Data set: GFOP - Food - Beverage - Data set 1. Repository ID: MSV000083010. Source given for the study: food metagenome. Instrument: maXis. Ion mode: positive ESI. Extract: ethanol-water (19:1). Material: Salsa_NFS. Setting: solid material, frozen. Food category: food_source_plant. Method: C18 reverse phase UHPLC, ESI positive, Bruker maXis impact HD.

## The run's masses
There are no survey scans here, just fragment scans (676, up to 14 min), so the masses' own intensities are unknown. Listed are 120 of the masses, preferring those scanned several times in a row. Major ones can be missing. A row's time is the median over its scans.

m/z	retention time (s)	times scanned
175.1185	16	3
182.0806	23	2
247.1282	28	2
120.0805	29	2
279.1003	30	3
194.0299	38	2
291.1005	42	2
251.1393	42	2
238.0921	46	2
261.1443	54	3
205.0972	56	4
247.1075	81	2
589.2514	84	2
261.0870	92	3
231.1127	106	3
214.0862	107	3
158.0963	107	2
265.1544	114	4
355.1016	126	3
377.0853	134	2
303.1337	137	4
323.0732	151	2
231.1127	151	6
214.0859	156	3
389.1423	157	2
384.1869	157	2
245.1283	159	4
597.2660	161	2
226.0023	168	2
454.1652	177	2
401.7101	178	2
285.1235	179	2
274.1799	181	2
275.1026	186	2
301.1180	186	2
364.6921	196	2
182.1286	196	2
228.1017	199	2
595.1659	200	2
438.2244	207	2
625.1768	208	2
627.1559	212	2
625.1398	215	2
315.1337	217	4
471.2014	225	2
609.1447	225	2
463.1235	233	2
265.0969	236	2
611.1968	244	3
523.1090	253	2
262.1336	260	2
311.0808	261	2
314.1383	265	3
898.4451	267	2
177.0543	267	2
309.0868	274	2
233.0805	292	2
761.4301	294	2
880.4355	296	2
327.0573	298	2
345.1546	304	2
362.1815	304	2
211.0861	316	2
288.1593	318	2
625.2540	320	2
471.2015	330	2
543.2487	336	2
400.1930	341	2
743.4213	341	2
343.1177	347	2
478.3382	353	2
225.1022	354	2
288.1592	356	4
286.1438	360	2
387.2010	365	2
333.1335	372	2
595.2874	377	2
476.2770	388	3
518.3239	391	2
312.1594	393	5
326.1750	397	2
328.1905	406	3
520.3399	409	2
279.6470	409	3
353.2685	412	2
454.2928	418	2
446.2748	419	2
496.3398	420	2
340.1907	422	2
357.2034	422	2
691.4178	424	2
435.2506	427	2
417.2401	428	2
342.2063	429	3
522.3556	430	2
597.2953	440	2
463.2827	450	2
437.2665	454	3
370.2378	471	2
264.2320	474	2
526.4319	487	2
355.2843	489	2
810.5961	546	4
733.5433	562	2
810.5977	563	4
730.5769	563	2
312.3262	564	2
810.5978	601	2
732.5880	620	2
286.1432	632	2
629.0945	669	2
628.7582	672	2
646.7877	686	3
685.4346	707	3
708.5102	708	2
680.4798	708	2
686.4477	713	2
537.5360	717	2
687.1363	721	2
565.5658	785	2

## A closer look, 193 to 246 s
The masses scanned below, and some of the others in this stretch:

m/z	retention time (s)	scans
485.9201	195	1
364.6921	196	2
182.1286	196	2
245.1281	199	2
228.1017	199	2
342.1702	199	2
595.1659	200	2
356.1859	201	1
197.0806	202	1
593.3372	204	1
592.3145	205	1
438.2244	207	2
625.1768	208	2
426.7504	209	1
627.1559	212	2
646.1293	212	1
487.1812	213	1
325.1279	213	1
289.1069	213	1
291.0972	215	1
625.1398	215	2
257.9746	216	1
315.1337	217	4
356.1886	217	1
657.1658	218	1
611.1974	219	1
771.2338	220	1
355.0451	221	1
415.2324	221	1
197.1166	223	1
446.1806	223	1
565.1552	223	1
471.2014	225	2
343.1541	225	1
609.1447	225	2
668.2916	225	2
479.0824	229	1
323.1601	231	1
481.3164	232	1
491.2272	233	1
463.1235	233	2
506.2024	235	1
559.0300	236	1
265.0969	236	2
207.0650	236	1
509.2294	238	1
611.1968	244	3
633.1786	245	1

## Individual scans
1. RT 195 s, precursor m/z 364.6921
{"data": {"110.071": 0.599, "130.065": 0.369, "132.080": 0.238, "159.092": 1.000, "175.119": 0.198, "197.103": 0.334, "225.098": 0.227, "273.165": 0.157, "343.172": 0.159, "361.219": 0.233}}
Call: Fragments with one fitting formula: 159.092 C10H11N2+, 132.080 C9H10N+, 130.065 C9H8N+, 110.071 C5H8N3+.

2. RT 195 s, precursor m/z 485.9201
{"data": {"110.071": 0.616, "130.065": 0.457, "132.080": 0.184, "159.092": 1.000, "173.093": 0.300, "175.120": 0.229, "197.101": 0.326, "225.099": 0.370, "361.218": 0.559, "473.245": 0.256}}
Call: Fragments with one fitting formula: 159.092 C10H11N2+, 132.080 C9H10N+, 130.065 C9H8N+.

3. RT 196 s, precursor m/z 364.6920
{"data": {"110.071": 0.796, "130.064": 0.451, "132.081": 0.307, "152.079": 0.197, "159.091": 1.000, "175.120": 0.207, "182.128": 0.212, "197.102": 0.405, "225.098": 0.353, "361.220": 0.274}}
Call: Fragments with one fitting formula: 159.091 C10H11N2+, 132.081 C9H10N+, 110.071 C5H8N3+.

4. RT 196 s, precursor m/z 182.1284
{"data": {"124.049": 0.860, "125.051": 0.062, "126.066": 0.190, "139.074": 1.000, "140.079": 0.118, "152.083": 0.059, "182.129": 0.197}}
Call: Likely formula C9H15N3O ([M+H]+, ion C9H16N3O+). A better scan would help confirm this. Confidence 0.89.
Peak assignments:
- 124.049 = C5H6N3O+ loss of C4H10
- 126.066 = C5H8N3O+ loss of C4H8
- 139.074 = C6H9N3O+•
- 182.129 = precursor

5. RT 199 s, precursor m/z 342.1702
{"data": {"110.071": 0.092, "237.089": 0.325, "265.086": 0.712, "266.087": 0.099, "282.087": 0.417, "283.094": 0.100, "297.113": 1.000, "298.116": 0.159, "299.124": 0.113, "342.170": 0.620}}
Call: Mass differences fit C2H7N to 297.113. Fragments with one fitting formula: 110.071 C5H8N3+.

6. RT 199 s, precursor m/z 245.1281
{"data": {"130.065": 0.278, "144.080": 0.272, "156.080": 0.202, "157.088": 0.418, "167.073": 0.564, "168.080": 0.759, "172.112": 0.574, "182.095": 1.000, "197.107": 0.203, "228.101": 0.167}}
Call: Likely formula C14H16N2O2 ([M+H]+, ion C14H17N2O2+). Confidence 0.94.
Possible structures for C14H16N2O2 [M+H]+ (probability):
- CC1(C)NC(C(=O)O)Cc2c1[nH]c1ccccc21 19%
- CCC1NC(C(=O)O)Cc2c1[nH]c1ccccc21 18%
- none of these 63%
Peak assignments:
- 130.065 = C9H8N+ loss of C5H9NO2
- 144.080 = C10H10N+ loss of C4H7NO2
- 156.080 = C11H10N+ loss of C3H7NO2
- 157.088 = C11H11N+•
- 167.073 = C12H9N+•
- 168.080 = C12H10N+ loss of C2H7NO2
- 172.112 = C12H14N+ loss of C2H3NO2
- 182.095 = C13H12N+ loss of CH5NO2
- 197.107 = C13H13N2+ loss of CH4O2
- 228.101 = C14H14NO2+ loss of NH3

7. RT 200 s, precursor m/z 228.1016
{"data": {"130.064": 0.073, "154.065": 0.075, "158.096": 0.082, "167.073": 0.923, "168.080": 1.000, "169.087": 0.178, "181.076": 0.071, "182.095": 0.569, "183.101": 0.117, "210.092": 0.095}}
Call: Elutes with scan 6, and together they fit one molecule, C14H16N2O2, as [M+H]+ there and [M+H-NH3]+ here. So this ion is probably C14H14NO2+.
Possible structures for C14H13NO2 [M+H]+ (probability):
- 2-(3,4-dihydro-2H-carbazol-2-yl)acetic acid, O=C(O)CC1C=C2N=c3ccccc3=C2CC1 19%
- none of these 81%
Peak assignments:
- 154.065 = C11H8N+ loss of C3H6O2
- 158.096 = C11H12N+ loss of C3H2O2
- 167.073 = C12H9N+•
- 168.080 = C12H10N+ loss of C2H4O2
- 182.095 = C13H12N+ loss of CH2O2

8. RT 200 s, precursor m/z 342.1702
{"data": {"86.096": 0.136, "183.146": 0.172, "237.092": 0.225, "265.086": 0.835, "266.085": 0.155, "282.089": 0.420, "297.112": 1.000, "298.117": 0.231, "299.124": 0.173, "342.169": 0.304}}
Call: Likely formula C20H24NO4 ([M]+, ion C20H24NO4+). A better scan would help confirm this. Confidence 0.85.
Possible structures (probability):
- Magnoflorine, COc1cc2c3c(c1[O-])-c1c(ccc(OC)c1O)CC3[N+](C)(C)CC2 as [M+H]+ 15%
- COc1cc2c(cc1O)CC1c3c(cc(O)c(OC)c3-2)CC[N+]1(C)C as [M]+ 4%
- CCN1CCc2cc(OC)c(O)c3c2C1Cc1cc(O)c(OC)cc1-3 as [M+H]+ 3%
- CCN1CCc2cc(O)c(OC)c3c2C1Cc1cc(O)c(OC)cc1-3 as [M+H]+ 3%
- COc1cc2c(cc1O)-c1c(O)c(OC)cc3c1C(C2)[N+](C)(C)CC3 as [M]+ (in silico) 3%
- none of these 72%
Peak assignments:
- 86.096 = C5H12N+
- 265.086 = C17H13O3+
- 282.089 = C17H14O4+•
- 297.112 = C18H17O4+ loss of C2H7N
- 342.169 = precursor

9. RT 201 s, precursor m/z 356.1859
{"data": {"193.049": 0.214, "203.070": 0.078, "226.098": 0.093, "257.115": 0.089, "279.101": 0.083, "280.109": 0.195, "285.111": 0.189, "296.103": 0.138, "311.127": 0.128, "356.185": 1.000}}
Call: The ion is C21H26NO4+. Confidence 1.00.
Peak assignments:
- 193.049 = C10H9O4+ loss of C11H17N
- 203.070 = C12H11O3+ loss of C9H15NO
- 226.098 = C15H14O2+•
- 279.101 = C18H15O3+
- 280.109 = C18H16O3+•
- 285.111 = C17H17O4+ loss of C4H9N
- 311.127 = C19H19O4+ loss of C2H7N
- 356.185 = precursor

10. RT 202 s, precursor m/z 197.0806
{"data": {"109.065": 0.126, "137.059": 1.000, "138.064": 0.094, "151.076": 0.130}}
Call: Likely formula C10H12O4 ([M+H]+, ion C10H13O4+). A better scan would help confirm this. Confidence 0.88.
Peak assignments:
- 109.065 = C7H9O+ loss of C3H4O3
- 137.059 = C8H9O2+ loss of C2H4O2

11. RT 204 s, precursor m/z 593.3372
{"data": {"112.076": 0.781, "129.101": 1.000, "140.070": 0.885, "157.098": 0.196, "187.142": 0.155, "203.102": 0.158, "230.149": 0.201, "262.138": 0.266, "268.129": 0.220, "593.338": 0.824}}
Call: Fragments with one fitting formula: 140.070 C7H10NO2+, 112.076 C6H10NO+.

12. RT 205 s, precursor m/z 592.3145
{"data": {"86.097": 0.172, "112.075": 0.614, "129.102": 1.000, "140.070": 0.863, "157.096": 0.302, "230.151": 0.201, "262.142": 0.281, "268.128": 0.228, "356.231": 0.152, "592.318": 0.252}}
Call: Fragments with one fitting formula: 129.102 C6H13N2O+.

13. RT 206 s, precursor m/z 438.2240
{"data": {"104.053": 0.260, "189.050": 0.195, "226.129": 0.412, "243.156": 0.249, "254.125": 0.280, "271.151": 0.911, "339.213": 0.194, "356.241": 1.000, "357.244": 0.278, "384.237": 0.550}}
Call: No confident match or formula.

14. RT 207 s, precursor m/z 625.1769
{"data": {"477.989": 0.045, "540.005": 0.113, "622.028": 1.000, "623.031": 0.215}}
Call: The ion is C28H33O16+. Much of the strong signal is not assigned to this ion.

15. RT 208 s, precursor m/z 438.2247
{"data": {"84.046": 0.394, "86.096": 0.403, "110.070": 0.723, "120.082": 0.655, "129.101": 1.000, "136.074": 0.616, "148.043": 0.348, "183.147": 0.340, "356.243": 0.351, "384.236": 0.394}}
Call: Fragments with one fitting formula: 86.096 C5H12N+.

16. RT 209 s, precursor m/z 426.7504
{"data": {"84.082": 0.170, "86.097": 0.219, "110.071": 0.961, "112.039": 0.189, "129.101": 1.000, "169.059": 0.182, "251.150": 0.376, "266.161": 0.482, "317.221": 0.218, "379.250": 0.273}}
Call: Fragments with one fitting formula: 112.039 C5H6NO2+, 110.071 C5H8N3+.

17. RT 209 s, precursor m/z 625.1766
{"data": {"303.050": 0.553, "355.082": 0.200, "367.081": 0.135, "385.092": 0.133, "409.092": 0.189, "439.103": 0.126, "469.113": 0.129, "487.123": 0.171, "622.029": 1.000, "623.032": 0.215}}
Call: The ion is C28H33O16+. Much of the strong signal is not assigned to this ion.

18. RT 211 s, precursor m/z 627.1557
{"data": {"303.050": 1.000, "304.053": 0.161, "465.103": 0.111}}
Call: Likely formula C27H30O17 ([M+H]+, ion C27H31O17+). Confidence 0.95. Class: Flavonoids.
Possible structures for C27H30O17 [M+H]+ (probability):
- q-Gal-glu, O=c1c(OC2OC(CO)C(O)C(O)C2O)c(-c2ccc(O)c(O)c2)oc2cc(OC3OC(CO)C(O)C(O)C3O)cc(O)c12 24%
- Quercetin 3-gentiobioside, O=c1c(OC2OC(COC3OC(CO)C(O)C(O)C3O)C(O)C(O)C2O)c(-c2ccc(O)c(O)c2)oc2cc(O)cc(O)c12 7%
- Quercetin 3-O-sophoroside, O=c1c(OC2OC(CO)C(O)C(O)C2OC2OC(CO)C(O)C(O)C2O)c(-c2ccc(O)c(O)c2)oc2cc(O)cc(O)c12 7%
- Quercetin-3,4'-O-di-beta-glucoside, O=c1c(OC2OC(CO)C(O)C(O)C2O)c(-c2ccc(OC3OC(CO)C(O)C(O)C3O)c(O)c2)oc2cc(O)cc(O)c12 4%
- Quercetin 3-beta-laminaribioside, O=c1c(OC2OC(CO)C(O)C(OC3OC(CO)C(O)C(O)C3O)C2O)c(-c2ccc(O)c(O)c2)oc2cc(O)cc(O)c12 4%
- none of these 54%
Peak assignments:
- 303.050 = C15H11O7+
- 465.103 = C21H21O12+ loss of C6H10O5

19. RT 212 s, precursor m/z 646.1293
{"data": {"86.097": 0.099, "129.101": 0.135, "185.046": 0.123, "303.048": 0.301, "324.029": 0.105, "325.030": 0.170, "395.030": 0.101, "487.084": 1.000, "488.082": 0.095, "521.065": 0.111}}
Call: Unassigned.

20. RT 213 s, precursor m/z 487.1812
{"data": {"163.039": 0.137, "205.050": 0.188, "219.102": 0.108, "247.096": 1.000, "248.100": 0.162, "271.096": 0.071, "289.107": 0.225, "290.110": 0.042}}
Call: Likely formula C22H30O12 ([M+H]+, ion C22H31O12+). Confidence 0.82.
Possible structures for C22H30O12 [M+H]+ (probability):
- CC(C)(O)CC(O)Oc1c(CCC(=O)O)c(OC2OC(CO)C(O)C(O)C2O)cc2occc12 12%
- CC(C)(O)C(O)COc1c(OC2OC(CO)C(O)C(O)C2O)c(CCC(=O)O)cc2ccoc12 (in silico) 6%
- none of these 82%
Peak assignments:
- 163.039 = C9H7O3+
- 205.050 = C11H9O4+
- 219.102 = C13H15O3+
- 247.096 = C14H15O4+
- 289.107 = C16H17O5+ loss of C6H14O7

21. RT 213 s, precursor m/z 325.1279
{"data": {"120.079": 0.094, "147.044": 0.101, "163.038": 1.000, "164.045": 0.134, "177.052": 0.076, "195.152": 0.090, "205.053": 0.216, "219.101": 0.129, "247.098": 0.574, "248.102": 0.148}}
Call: Unknown.

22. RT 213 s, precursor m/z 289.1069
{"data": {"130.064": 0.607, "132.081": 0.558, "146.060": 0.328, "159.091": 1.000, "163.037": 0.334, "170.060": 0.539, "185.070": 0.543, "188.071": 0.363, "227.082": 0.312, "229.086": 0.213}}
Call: Mass differences fit C2H4O2 to 229.086. Fragments with one fitting formula: 159.091 C10H11N2+, 132.081 C9H10N+.

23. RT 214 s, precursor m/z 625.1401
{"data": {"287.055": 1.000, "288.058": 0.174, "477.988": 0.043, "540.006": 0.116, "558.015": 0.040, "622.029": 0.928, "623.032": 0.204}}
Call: Likely formula C27H28O17 ([M+H]+, ion C27H29O17+). Much of the strong signal is not assigned to this ion.

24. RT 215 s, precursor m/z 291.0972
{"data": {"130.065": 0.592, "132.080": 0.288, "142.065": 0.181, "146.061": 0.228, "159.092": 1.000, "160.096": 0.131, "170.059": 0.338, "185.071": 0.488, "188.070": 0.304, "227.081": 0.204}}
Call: [M+H]+ of C14H14N2O5; best candidate, uncertain: Malonyltryptophan, O=C(O)CC(=O)NC(Cc1c[nH]c2ccccc12)C(=O)O. Confidence 0.66. Class: Carboxylic acids and derivatives.
Possible structures for C14H14N2O5 [M+H]+ (probability):
- Malonyltryptophan, O=C(O)CC(=O)NC(Cc1c[nH]c2ccccc12)C(=O)O 66%
- none of these 34%
Peak assignments:
- 130.065 = C9H8N+ loss of C5H7NO5
- 132.080 = C9H10N+ loss of C5H5NO5
- 142.065 = C10H8N+ loss of C4H7NO5
- 146.061 = C9H8NO+ loss of C5H7NO4
- 159.092 = C10H11N2+ loss of C4H4O5
- 170.059 = C11H8NO+ loss of C3H7NO4
- 185.071 = C11H9N2O+ loss of C3H6O4
- 188.070 = C11H10NO2+ loss of C3H5NO3
- 227.081 = C13H11N2O2+ loss of CH2O2 + H2O

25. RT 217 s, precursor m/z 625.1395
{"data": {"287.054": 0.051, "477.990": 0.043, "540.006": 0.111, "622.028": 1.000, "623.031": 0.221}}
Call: Ion formula probably C27H29O17+. A better scan would help confirm this. Much of the strong signal is not assigned to this ion.

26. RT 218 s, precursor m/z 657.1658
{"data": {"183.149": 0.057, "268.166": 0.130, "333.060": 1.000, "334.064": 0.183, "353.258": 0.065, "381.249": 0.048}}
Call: Likely formula C28H32O18 ([M+H]+, ion C28H33O18+). Confidence 0.87. Class: Flavonoids.
Peak assignments:
- 333.060 = C16H13O8+

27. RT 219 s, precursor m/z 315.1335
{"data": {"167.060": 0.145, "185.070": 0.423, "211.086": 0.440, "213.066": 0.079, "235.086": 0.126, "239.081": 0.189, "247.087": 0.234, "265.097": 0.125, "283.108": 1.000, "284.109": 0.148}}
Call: Likely formula C17H18N2O4 ([M+H]+, ion C17H19N2O4+). Confidence 0.96. Class: Harmala alkaloids.
Possible structures for C17H18N2O4 [M+H]+ (probability):
- COC(CC(=O)c1nccc2c1[nH]c1ccccc12)C(O)CO (in silico) 18%
- none of these 82%
Peak assignments:
- 167.060 = C11H7N2+ loss of C6H12O4
- 185.070 = C11H9N2O+ loss of C6H10O3
- 211.086 = C13H11N2O+ loss of C4H8O3
- 213.066 = C12H9N2O2+ loss of C5H10O2
- 235.086 = C15H11N2O+
- 239.081 = C14H11N2O2+ loss of C3H8O2
- 247.087 = C16H11N2O+
- 265.097 = C16H13N2O2+
- 283.108 = C16H15N2O3+ loss of CH4O

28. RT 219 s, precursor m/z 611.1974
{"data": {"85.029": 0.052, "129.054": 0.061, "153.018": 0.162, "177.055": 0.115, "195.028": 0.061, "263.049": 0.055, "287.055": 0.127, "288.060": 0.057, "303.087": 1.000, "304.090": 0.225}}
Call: [M+H]+ of C28H34O15: Neohesperidin, COc1ccc(C2CC(=O)c3c(O)cc(OC4OC(CO)C(O)C(O)C4OC4OC(C)C(O)C(O)C4O)cc3O2)cc1O, or an isomer much like it. Confidence 0.95. Class: Flavonoids.
Peak assignments:
- 85.029 = C4H5O2+
- 129.054 = C6H9O3+
- 153.018 = C7H5O4+
- 177.055 = C10H9O3+
- 195.028 = C9H7O5+
- 287.055 = C15H11O6+
- 303.087 = C16H15O6+

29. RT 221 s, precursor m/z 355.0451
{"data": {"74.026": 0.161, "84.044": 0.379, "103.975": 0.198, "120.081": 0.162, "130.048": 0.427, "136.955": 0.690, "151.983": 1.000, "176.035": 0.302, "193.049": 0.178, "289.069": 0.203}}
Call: Fragments with one fitting formula: 120.081 C8H10N+, 84.044 C4H6NO+.

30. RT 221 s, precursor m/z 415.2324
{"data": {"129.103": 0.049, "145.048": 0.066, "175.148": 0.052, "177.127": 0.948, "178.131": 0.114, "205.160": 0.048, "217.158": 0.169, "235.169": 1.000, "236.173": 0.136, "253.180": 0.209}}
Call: Likely formula C21H34O8 ([M+H]+, ion C21H35O8+). Confidence 0.98. Class: Prenol lipids.
Peak assignments:
- 145.048 = C6H9O4+
- 175.148 = C13H19+
- 177.127 = C12H17O+
- 217.158 = C15H21O+ loss of C6H14O7
- 235.169 = C15H23O2+ loss of C6H12O6
- 253.180 = C15H25O3+ loss of C6H10O5

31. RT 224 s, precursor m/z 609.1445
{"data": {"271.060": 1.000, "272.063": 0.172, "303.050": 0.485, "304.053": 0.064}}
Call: The ion is C27H29O16+. Confidence 0.99.
Peak assignments:
- 271.060 = C15H11O5+
- 303.050 = C15H11O7+

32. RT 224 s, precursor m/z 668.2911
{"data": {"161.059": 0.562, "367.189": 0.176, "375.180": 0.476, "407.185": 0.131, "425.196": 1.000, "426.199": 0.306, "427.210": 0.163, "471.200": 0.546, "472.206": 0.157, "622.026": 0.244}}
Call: Likely formula C32H42O14 ([M+NH4]+, ion C32H46NO14+). Confidence 0.97.
Possible structures for C32H42O14 [M+NH4]+ (probability):
- CC1(C)OC2CC(=O)OCC23C1CC(=O)C1(C)C3CCC(C)(C(OC2OC(CO)C(O)C(O)C2O)c2ccoc2)C12OC2C(=O)O 47%
- Ichangin 4-glucoside, CC(C)(O)C1CC(=O)C2(C)C(CCC3(C)C(c4ccoc4)OC(=O)C4OC432)C12COC(=O)CC2OC1OC(CO)C(O)C(O)C1O 8%
- none of these 45%
Peak assignments:
- 161.059 = C10H9O2+
- 367.189 = C23H27O4+
- 375.180 = C21H27O6+
- 425.196 = C25H29O6+
- 427.210 = C25H31O6+
- 471.200 = C26H31O8+ loss of C6H15NO6

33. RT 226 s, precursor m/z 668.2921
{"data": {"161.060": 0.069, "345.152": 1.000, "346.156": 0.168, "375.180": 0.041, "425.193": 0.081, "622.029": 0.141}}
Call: The ion is C32H46NO14+. A better scan would help confirm this. Confidence 0.96.
Peak assignments:
- 161.060 = C10H9O2+
- 345.152 = C26H19N+•
- 375.180 = C21H27O6+

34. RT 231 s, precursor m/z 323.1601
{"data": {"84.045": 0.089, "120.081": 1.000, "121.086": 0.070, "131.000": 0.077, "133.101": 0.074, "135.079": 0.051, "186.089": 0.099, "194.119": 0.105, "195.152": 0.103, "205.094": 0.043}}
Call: Likely formula C16H22N2O5 ([M+H]+, ion C16H23N2O5+). Confidence 0.94.
Possible structures for C16H22N2O5 [M+H]+ (probability):
- CCOC(=O)C(Cc1ccccc1)NC(=O)CCC(N)C(=O)O (in silico) 21%
- none of these 79%
Peak assignments:
- 84.045 = C4H6NO+
- 120.081 = C8H10N+
- 133.101 = C10H13+ loss of C6H10N2O5

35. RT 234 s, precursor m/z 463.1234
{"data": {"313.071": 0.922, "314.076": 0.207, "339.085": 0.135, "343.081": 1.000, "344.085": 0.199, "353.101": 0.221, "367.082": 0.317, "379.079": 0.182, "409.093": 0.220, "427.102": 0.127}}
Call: The ion is C22H23O11+. Confidence 1.00. Class: Flavonoids.
Peak assignments:
- 313.071 = C17H13O6+ loss of C5H10O5
- 339.085 = C19H15O6+ loss of C3H8O5
- 343.081 = C18H15O7+ loss of C4H8O4
- 353.101 = C20H17O6+ loss of C2H6O5
- 367.082 = C20H15O7+
- 427.102 = C22H19O9+ loss of 2 H2O

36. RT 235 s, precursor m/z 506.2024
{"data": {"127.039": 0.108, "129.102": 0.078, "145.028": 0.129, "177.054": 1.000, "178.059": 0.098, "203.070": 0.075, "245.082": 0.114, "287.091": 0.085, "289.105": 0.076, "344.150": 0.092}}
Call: Ion formula probably C25H32NO10+. Confidence 0.67.
Peak assignments:
- 127.039 = C6H7O3+
- 145.028 = C9H5O2+
- 177.054 = C10H9O3+
- 203.070 = C12H11O3+
- 287.091 = C16H15O5+
- 344.150 = C19H22NO5+ loss of C6H10O5

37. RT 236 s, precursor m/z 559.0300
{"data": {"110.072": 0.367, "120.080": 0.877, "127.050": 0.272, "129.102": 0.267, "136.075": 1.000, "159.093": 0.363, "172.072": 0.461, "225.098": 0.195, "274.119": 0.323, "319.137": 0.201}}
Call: Fragments with one fitting formula: 136.075 C8H10NO+, 129.102 C6H13N2O+, 127.050 C5H7N2O2+.

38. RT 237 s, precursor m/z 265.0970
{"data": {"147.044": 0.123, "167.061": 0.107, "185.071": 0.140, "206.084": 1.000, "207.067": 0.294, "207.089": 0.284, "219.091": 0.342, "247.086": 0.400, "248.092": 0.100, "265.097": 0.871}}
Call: [M+H]+ of C16H12N2O2, probably Perlolyrine, OCc1ccc(-c2nccc3c2[nH]c2ccccc23)o1. Confidence 0.72.
Possible structures for C16H12N2O2 [M+H]+ (probability):
- Perlolyrine, OCc1ccc(-c2nccc3c2[nH]c2ccccc23)o1 72%
- none of these 28%
Peak assignments:
- 147.044 = C9H7O2+ loss of C7H6N2
- 167.061 = C11H7N2+ (piece *c1nccc2c1[nH]c1ccccc12)
- 185.071 = C11H9N2O+ loss of C5H4O
- 206.084 = C14H10N2+•
- 207.067 = C14H9NO+•
- 219.091 = C15H11N2+ loss of CH2O2
- 247.086 = C16H11N2O+ loss of H2O
- 265.097 = precursor

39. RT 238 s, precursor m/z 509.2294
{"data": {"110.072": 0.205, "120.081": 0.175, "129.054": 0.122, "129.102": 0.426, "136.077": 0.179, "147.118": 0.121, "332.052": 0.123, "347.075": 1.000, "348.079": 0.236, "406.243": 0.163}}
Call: Fragments with one fitting formula: 129.102 C6H13N2O+, 120.081 C8H10N+.

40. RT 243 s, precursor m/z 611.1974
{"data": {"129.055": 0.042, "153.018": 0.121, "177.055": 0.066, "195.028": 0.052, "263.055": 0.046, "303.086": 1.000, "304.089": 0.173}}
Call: Tentatively Hesperidin, COc1ccc(C2CC(=O)c3c(O)cc(OC4OC(COC5OC(C)C(O)C(O)C5O)C(O)C(O)C4O)cc3O2)cc1O or a related isomer (C28H34O15, [M+H]+). Confidence 0.52. Class: Flavonoids.
Peak assignments:
- 129.055 = C6H9O3+
- 153.018 = C7H5O4+
- 177.055 = C10H9O3+
- 195.028 = C9H7O5+
- 263.055 = C13H11O6+
- 303.086 = C16H15O6+

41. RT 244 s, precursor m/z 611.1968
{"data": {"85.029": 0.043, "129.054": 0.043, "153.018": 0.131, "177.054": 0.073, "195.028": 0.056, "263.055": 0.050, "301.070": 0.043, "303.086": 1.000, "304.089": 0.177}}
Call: Tentatively Hesperidin, COc1ccc(C2CC(=O)c3c(O)cc(OC4OC(COC5OC(C)C(O)C(O)C5O)C(O)C(O)C4O)cc3O2)cc1O or a related isomer (C28H34O15, [M+H]+). Confidence 0.52. Class: Flavonoids.
Peak assignments:
- 85.029 = C4H5O2+
- 129.054 = C6H9O3+
- 153.018 = C7H5O4+
- 177.054 = C10H9O3+
- 195.028 = C9H7O5+
- 263.055 = C13H11O6+
- 301.070 = C16H13O6+
- 303.086 = C16H15O6+

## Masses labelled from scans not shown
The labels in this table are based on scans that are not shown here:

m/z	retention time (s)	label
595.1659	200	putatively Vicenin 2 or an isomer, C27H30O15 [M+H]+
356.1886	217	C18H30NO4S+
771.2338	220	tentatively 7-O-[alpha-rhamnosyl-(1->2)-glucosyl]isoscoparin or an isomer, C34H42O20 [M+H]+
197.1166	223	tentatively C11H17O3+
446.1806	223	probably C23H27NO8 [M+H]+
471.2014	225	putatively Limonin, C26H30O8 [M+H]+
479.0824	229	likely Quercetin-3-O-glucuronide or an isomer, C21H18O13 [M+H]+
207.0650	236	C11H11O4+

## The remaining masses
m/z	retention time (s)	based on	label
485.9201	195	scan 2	unknown
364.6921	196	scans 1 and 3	unknown
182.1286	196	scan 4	probably C9H15N3O [M+H]+
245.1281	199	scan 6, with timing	probably [M+NH4]+ of the molecule that gives 228.1017 (C14H13NO2)
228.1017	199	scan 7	probably C14H13NO2 [M+H]+
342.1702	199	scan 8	probably C20H24NO4 [M]+
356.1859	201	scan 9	C21H26NO4+
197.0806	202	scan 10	probably C10H12O4 [M+H]+
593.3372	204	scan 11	unknown
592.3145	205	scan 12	unknown
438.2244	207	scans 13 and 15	unknown
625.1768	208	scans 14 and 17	probably C28H33O16+ (the spectrum may be mixed)
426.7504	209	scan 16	unknown
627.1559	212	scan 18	probably C27H30O17 [M+H]+
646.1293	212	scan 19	unknown
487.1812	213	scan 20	probably C22H30O12 [M+H]+
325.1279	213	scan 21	unknown
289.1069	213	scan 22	unknown
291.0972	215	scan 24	tentatively Malonyltryptophan, C14H14N2O5 [M+H]+
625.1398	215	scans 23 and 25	probably C27H28O17 [M+H]+ (the spectrum may be mixed)
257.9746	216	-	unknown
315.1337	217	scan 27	probably C17H18N2O4 [M+H]+
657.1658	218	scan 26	probably C28H32O18 [M+H]+
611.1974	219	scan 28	Neohesperidin or an isomer, C28H34O15 [M+H]+
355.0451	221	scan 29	unknown
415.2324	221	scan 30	probably C21H34O8 [M+H]+
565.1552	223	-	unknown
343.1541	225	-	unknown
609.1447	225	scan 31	C27H29O16+
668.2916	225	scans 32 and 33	probably C32H42O14 [M+NH4]+
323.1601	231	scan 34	probably C16H22N2O5 [M+H]+
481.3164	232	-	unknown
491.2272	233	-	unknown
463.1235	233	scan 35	C22H23O11+
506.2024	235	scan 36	tentatively C25H32NO10+
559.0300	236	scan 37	unknown
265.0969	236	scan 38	likely Perlolyrine, C16H12N2O2 [M+H]+
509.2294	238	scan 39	unknown
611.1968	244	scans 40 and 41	tentatively Hesperidin or an isomer, C28H34O15 [M+H]+
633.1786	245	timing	probably [M+Na]+ of the molecule that gives 611.1968 (tentatively Hesperidin or an isomer)

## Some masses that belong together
- At 199 s, 2 masses probably come from one molecule, C14H13NO2: 228.1017 [M+H]+ and 245.1281 [M+NH4]+.
- At 244 s, 2 masses probably come from one molecule, tentatively Hesperidin or an isomer (C28H34O15): 611.1968 [M+H]+ and 633.1786 [M+Na]+.